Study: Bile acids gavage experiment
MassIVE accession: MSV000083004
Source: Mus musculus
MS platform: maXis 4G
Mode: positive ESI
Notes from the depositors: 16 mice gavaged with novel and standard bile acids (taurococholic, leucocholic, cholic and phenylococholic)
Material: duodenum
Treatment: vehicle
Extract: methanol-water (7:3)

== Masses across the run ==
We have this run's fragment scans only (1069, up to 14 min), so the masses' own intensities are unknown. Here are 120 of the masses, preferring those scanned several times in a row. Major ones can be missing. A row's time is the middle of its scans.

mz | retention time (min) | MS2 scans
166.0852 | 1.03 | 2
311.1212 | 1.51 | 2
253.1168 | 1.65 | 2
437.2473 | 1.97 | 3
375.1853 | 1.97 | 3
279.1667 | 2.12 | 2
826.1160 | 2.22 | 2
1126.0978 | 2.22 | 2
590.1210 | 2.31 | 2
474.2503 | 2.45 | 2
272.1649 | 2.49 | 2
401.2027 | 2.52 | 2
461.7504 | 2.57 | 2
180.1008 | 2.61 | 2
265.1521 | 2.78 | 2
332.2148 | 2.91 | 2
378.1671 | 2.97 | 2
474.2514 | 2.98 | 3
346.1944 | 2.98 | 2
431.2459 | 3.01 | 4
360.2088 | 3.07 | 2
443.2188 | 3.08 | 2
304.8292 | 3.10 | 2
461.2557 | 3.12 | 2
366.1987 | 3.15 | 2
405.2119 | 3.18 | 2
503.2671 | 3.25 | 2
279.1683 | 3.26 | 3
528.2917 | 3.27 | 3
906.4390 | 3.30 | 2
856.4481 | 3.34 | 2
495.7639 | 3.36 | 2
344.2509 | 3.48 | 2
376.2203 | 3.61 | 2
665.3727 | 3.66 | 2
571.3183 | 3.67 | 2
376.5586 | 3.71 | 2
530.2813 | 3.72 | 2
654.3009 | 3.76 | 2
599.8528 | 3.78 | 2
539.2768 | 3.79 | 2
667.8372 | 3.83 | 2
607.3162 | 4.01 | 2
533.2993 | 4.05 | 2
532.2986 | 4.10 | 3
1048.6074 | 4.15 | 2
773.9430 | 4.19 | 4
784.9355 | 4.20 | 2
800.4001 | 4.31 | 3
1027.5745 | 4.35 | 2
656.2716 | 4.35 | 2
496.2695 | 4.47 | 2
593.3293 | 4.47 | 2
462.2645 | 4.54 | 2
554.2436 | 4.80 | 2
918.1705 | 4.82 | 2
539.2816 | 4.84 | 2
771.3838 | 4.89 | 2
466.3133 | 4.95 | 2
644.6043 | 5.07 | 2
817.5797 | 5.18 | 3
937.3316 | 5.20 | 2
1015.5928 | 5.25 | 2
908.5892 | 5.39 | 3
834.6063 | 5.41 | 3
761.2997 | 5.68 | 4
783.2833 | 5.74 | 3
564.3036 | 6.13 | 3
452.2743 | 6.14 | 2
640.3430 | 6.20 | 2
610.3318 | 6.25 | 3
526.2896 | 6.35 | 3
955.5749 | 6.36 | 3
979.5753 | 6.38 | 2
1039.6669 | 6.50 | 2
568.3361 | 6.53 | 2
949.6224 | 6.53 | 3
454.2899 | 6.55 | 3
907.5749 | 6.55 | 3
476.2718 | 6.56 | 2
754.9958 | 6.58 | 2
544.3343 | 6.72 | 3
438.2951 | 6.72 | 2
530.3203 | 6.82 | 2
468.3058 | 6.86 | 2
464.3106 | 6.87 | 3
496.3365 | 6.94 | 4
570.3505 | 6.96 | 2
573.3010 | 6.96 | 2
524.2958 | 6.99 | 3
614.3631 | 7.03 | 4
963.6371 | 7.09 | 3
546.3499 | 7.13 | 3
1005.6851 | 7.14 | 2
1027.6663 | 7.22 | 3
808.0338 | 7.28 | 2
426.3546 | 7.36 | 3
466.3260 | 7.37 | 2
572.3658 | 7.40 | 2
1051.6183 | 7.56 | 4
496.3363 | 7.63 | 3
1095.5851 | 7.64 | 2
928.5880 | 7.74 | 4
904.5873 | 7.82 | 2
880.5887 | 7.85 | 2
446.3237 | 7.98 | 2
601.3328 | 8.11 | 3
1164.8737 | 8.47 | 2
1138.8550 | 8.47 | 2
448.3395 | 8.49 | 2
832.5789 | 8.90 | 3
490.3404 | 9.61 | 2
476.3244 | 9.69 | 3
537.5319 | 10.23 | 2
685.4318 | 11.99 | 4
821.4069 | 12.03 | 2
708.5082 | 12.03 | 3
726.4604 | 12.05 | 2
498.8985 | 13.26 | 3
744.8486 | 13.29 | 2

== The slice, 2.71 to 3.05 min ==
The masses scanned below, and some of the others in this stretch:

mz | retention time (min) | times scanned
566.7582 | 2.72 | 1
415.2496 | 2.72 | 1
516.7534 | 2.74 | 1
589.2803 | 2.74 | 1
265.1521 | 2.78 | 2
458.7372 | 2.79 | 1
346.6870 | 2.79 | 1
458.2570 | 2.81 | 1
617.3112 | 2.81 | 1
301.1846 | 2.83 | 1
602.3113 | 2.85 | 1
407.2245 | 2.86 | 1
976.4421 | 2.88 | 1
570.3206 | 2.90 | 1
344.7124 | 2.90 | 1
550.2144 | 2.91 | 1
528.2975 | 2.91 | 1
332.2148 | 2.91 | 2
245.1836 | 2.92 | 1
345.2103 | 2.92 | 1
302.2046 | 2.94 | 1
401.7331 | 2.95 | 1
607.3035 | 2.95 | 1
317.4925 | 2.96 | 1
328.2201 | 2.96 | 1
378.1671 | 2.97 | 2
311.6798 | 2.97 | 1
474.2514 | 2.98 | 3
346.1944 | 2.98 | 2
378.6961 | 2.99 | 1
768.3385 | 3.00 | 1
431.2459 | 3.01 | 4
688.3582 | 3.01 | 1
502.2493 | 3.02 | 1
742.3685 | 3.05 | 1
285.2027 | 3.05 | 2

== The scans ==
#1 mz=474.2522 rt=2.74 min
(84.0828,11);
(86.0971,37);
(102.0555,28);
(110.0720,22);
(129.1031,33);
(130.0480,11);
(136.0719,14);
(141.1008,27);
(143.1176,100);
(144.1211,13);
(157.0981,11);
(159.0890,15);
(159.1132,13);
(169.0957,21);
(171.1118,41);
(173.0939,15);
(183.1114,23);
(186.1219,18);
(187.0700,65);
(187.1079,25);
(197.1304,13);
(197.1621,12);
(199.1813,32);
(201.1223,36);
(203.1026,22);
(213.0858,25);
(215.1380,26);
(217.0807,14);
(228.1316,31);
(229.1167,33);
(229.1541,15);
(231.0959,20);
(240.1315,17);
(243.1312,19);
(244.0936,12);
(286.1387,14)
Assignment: Small ions: 102.0555 C4H8NO2+, 86.0971 C5H12N+. Possible markers: 86.0971 (leucine or isoleucine immonium). No confident formula. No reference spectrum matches.

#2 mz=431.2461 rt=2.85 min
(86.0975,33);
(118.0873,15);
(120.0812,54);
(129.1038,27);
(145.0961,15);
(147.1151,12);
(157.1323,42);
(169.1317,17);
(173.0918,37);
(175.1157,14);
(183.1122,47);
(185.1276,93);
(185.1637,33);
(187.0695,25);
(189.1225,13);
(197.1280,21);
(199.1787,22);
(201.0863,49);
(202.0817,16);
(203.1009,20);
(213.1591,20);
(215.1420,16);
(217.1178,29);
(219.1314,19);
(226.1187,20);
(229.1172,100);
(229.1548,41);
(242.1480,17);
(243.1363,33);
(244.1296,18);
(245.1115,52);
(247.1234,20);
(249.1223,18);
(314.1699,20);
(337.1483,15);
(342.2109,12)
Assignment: Small ions: 173.0918 C7H13N2O3+, 120.0812 C8H10N+. Possible markers: 120.0812 (phenylalanine immonium). No confident formula. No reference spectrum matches.

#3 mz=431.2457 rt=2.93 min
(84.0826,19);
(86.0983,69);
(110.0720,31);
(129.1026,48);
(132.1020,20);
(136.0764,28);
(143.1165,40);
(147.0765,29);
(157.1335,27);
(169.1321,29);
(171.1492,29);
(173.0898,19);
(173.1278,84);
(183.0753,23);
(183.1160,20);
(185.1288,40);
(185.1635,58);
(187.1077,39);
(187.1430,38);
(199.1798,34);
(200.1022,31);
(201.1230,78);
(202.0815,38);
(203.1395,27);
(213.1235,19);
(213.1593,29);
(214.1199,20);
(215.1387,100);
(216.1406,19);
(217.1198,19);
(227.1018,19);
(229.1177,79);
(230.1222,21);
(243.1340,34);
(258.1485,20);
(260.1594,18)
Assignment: Small ions: 171.1492 C9H19N2O+, 157.1335 C8H17N2O+, 147.0765 C5H11N2O3+, 136.0764 C8H10NO+, 132.1020 C6H14NO2+. Possible markers: 136.0764 (tyrosine immonium). No confident formula. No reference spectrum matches.

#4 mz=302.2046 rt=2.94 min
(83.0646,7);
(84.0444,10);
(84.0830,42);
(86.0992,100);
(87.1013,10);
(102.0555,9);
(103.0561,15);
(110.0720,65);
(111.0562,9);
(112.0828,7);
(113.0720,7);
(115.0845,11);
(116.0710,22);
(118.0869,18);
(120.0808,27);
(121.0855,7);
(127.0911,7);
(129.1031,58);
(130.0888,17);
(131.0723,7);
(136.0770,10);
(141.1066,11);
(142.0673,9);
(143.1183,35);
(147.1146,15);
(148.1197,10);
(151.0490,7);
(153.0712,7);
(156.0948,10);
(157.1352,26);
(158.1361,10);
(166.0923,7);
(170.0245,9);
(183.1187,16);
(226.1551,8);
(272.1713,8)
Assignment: Small ions: 118.0869 C5H12NO2+, 102.0555 C4H8NO2+, 84.0444 C4H6NO+. No confident formula. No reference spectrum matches.

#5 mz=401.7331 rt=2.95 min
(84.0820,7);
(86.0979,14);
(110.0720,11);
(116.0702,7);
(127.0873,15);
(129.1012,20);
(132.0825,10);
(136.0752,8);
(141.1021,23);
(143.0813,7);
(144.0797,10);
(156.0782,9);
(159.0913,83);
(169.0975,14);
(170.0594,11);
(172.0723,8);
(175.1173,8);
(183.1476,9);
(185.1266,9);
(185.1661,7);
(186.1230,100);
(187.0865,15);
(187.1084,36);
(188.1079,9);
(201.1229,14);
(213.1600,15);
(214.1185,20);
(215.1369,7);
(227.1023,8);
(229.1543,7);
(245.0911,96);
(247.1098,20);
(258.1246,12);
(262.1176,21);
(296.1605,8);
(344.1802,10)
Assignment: Small ions: 159.0913 C10H11N2+, 143.0813 C6H11N2O2+, 127.0873 C6H11N2O+, 116.0702 C5H10NO2+. Possible markers: 159.0913 (tryptophan immonium). No confident formula. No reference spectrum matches.

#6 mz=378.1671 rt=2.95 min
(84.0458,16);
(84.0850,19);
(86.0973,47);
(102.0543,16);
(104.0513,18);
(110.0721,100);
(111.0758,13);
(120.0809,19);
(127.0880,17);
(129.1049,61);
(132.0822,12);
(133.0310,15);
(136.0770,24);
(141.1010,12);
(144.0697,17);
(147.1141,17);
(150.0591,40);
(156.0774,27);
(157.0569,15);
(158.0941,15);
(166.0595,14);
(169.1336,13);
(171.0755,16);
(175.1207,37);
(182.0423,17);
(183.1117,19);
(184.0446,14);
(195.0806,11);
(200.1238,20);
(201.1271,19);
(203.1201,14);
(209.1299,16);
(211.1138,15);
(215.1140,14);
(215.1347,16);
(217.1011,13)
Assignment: Small ions: 169.1336 C9H17N2O+, 120.0809 C8H10N+, 102.0543 C4H8NO2+. Possible markers: 120.0809 (phenylalanine immonium). No confident formula. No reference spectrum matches.

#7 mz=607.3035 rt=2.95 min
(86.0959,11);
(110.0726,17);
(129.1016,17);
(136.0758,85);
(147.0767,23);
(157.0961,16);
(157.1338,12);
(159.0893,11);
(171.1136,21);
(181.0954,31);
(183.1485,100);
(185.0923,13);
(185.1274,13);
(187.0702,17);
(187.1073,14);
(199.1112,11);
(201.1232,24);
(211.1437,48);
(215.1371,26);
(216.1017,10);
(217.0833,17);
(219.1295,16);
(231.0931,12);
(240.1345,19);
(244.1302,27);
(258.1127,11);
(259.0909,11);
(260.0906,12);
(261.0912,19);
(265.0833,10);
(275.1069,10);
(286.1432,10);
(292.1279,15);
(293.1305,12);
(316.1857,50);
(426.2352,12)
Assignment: C28H43N6O9+; most likely C28H42N6O9 as [M+H]+. No structure assigned. This scan alone may not settle the call. Confidence 0.88.
Peaks:
- m/z 426.2352 C19H32N5O6+
- m/z 316.1857 C14H26N3O5+
- m/z 286.1432 C17H20NO3+
- m/z 275.1069 C19H15O2+
- m/z 265.0833 C13H9N6O+
- m/z 261.0912 C18H13O2+
- m/z 258.1127 C15H16NO3+
- m/z 240.1345 C11H18N3O3+
- m/z 231.0931 C4H15N4O7+
- m/z 217.0833 C9H9N6O+
- m/z 216.1017 C13H14NO2+
- m/z 211.1437 C11H19N2O2+
- m/z 201.1232 C9H17N2O3+
- m/z 199.1112 C14H15O+
- m/z 187.1073 C8H15N2O3+
- m/z 187.0702 C5H9N5O3+•
- m/z 185.0923 C8H13N2O3+
- m/z 183.1485 C10H19N2O+
- m/z 181.0954 C7H11N5O+•
- m/z 171.1136 C8H15N2O2+
- m/z 157.1338 C8H17N2O+
- m/z 147.0767 C5H11N2O3+
- m/z 136.0758 C8H10NO+
- m/z 86.0959 C5H12N+
Candidates for C28H42N6O9 [M+H]+, with the chance of each:
- CC(C)CC(NC(=O)C1CCCN1C(=O)C(CCC(N)=O)NC(=O)C(N)Cc1ccc(O)cc1)C(=O)NC(CO)C(=O)O (in silico) (0.06)
- CCC(C)C(NC(=O)C1CCCN1C(=O)C(CCC(N)=O)NC(=O)C(N)Cc1ccc(O)cc1)C(=O)NC(CO)C(=O)O (in silico) (0.04)
- something else (0.90)

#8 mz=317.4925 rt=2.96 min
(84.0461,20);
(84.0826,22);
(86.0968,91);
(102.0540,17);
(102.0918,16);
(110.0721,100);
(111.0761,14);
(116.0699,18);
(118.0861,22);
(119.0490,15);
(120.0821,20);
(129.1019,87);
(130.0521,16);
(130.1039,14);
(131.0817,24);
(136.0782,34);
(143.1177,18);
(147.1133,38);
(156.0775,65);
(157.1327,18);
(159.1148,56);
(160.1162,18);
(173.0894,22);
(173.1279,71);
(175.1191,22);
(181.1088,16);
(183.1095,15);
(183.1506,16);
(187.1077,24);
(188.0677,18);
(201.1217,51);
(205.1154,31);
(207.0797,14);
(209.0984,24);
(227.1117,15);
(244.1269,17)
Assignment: Small ions: 116.0699 C5H10NO2+, 102.0918 C5H12NO+, 86.0968 C5H12N+. Possible markers: 86.0968 (leucine or isoleucine immonium). No confident formula. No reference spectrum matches.

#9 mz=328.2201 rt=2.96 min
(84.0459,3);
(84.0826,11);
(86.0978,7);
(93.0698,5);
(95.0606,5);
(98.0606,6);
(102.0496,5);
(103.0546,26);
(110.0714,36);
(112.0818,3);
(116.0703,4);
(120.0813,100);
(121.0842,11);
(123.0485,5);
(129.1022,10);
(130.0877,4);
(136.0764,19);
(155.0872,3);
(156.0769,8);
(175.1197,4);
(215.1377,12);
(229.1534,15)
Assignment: C16H30N3O4+; most likely C16H29N3O4 as [M+H]+. No structure assigned. This scan alone may not settle the call. Confidence 0.79.
Peaks:
- m/z 156.0769 C6H10N3O2+
- m/z 136.0764 C8H10NO+
- m/z 120.0813 C8H10N+
- m/z 116.0703 C5H10NO2+
- m/z 110.0714 C5H8N3+
- m/z 103.0546 C8H7+
- m/z 98.0606 C5H8NO+
- m/z 95.0606 C5H7N2+
- m/z 93.0698 C7H9+

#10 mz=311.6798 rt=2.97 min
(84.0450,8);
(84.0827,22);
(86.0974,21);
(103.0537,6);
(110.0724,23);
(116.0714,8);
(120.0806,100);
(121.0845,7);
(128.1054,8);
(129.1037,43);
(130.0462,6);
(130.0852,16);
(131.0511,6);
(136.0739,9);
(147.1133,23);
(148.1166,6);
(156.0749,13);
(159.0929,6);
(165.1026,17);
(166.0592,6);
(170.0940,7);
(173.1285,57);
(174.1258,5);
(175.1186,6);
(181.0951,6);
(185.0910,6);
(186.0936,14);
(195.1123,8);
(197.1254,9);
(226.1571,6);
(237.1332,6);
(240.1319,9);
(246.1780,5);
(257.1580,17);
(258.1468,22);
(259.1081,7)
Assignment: Small ions: 103.0537 C8H7+, 84.0450 C4H6NO+. No confident formula. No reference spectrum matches.

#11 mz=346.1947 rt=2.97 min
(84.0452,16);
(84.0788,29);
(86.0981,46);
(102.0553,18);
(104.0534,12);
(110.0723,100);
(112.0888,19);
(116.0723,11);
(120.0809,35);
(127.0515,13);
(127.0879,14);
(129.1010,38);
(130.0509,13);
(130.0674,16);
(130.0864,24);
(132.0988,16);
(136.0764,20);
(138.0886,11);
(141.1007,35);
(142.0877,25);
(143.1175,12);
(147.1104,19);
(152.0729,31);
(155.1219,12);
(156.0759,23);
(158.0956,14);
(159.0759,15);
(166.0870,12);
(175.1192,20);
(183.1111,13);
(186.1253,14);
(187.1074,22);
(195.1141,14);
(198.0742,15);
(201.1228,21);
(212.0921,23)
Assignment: The ion is C15H28N3O6+. This scan alone may not settle the call.

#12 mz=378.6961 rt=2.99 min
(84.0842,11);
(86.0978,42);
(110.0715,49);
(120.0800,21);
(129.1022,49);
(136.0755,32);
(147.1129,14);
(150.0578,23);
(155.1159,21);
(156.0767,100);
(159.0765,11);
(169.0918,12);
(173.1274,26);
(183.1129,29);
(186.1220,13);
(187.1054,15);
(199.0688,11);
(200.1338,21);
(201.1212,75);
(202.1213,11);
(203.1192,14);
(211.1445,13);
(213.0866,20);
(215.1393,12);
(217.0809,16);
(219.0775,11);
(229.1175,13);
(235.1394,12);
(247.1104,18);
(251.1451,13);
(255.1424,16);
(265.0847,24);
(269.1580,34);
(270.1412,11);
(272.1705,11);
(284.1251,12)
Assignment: Small ions: 159.0765 C6H11N2O3+, 156.0767 C6H10N3O2+, 147.1129 C6H15N2O2+, 120.0800 C8H10N+. Possible markers: 120.0800 (phenylalanine immonium). No confident formula. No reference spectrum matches.

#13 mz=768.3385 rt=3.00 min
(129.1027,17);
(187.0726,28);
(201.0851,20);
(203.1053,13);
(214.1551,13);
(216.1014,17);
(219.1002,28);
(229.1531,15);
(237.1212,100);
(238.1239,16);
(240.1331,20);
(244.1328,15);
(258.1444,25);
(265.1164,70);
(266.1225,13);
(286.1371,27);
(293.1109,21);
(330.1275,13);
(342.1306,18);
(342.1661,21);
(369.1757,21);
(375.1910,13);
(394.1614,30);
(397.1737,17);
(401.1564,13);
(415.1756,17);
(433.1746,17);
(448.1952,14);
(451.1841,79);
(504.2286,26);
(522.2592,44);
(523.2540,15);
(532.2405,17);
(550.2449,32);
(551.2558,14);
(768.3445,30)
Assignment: C33H50N7O14+; most likely C33H49N7O14 as [M+H]+. No structure assigned. Confidence 0.77.
Peaks:
- m/z 768.3445 C33H50N7O14+ precursor
- m/z 551.2558 C22H39N4O12+
- m/z 330.1275 C25H16N+
- m/z 258.1444 C11H20N3O4+
- m/z 244.1328 C15H18NO2+
- m/z 219.1002 C11H13N3O2+•
- m/z 216.1014 C13H14NO2+
- m/z 214.1551 C10H20N3O2+
- m/z 203.1053 C11H13N3O+•
- m/z 201.0851 C6H11N5O3+•
- m/z 187.0726 C8H7N6+
Candidates for C33H49N7O14 [M+H]+, with the chance of each:
- CC(NC(=O)C(CCC(=O)O)NC(=O)C(NC(=O)CNC(=O)C(CCC(=O)O)NC(=O)C(Cc1ccc(O)cc1)NC(=O)C(N)C(C)O)C(C)C)C(=O)O (in silico) (0.19)
- something else (0.81)

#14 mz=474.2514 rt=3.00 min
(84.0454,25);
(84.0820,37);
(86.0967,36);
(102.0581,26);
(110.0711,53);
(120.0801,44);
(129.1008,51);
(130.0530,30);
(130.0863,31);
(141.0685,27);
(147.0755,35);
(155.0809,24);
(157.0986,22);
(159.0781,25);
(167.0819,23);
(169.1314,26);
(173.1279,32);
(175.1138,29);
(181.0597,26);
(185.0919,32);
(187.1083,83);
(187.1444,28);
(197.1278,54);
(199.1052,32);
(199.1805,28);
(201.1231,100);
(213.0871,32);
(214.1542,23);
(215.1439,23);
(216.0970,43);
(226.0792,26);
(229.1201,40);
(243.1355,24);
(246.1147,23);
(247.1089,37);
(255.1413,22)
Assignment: Small ions: 130.0863 C6H12NO2+, 120.0801 C8H10N+, 110.0711 C5H8N3+, 86.0967 C5H12N+. Possible markers: 120.0801 (phenylalanine immonium), 110.0711 (histidine immonium), 86.0967 (leucine or isoleucine immonium). No confident formula. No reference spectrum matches.

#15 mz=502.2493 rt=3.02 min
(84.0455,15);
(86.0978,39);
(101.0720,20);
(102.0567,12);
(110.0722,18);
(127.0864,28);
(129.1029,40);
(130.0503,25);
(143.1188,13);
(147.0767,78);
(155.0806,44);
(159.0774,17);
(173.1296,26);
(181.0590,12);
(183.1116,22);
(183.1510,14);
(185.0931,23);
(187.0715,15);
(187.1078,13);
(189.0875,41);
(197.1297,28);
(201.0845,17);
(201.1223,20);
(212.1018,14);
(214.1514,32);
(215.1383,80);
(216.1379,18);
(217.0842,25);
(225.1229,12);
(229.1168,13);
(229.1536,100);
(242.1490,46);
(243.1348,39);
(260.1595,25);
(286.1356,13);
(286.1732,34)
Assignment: Small ions: 147.0767 C5H11N2O3+, 130.0503 C5H8NO3+. No confident formula. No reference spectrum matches.

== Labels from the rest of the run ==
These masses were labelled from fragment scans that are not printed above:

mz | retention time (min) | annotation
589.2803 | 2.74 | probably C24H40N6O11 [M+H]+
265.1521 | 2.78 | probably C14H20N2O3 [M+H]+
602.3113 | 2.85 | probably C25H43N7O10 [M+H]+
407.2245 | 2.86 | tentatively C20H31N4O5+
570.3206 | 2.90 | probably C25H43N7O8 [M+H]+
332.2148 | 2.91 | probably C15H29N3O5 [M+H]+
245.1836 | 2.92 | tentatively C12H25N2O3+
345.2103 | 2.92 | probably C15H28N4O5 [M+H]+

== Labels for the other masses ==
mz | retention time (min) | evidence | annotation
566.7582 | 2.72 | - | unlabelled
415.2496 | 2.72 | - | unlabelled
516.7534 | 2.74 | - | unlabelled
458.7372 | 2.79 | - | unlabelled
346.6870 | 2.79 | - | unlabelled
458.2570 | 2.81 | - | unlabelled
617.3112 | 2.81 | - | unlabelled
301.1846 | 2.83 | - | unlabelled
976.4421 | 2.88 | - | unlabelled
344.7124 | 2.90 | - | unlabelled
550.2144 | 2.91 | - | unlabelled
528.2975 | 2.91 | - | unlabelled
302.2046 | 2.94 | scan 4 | unlabelled
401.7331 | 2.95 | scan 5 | unlabelled
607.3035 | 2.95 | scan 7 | probably C28H42N6O9 [M+H]+
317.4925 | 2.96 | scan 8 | unlabelled
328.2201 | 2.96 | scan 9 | probably C16H29N3O4 [M+H]+
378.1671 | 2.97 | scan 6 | unlabelled
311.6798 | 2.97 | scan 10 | unlabelled
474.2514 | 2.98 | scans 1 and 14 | unlabelled
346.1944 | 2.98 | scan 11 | probably C15H28N3O6+
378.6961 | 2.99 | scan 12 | unlabelled
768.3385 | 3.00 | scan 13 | probably C33H49N7O14 [M+H]+
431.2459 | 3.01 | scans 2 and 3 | unlabelled
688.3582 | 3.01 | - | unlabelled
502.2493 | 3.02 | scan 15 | unlabelled
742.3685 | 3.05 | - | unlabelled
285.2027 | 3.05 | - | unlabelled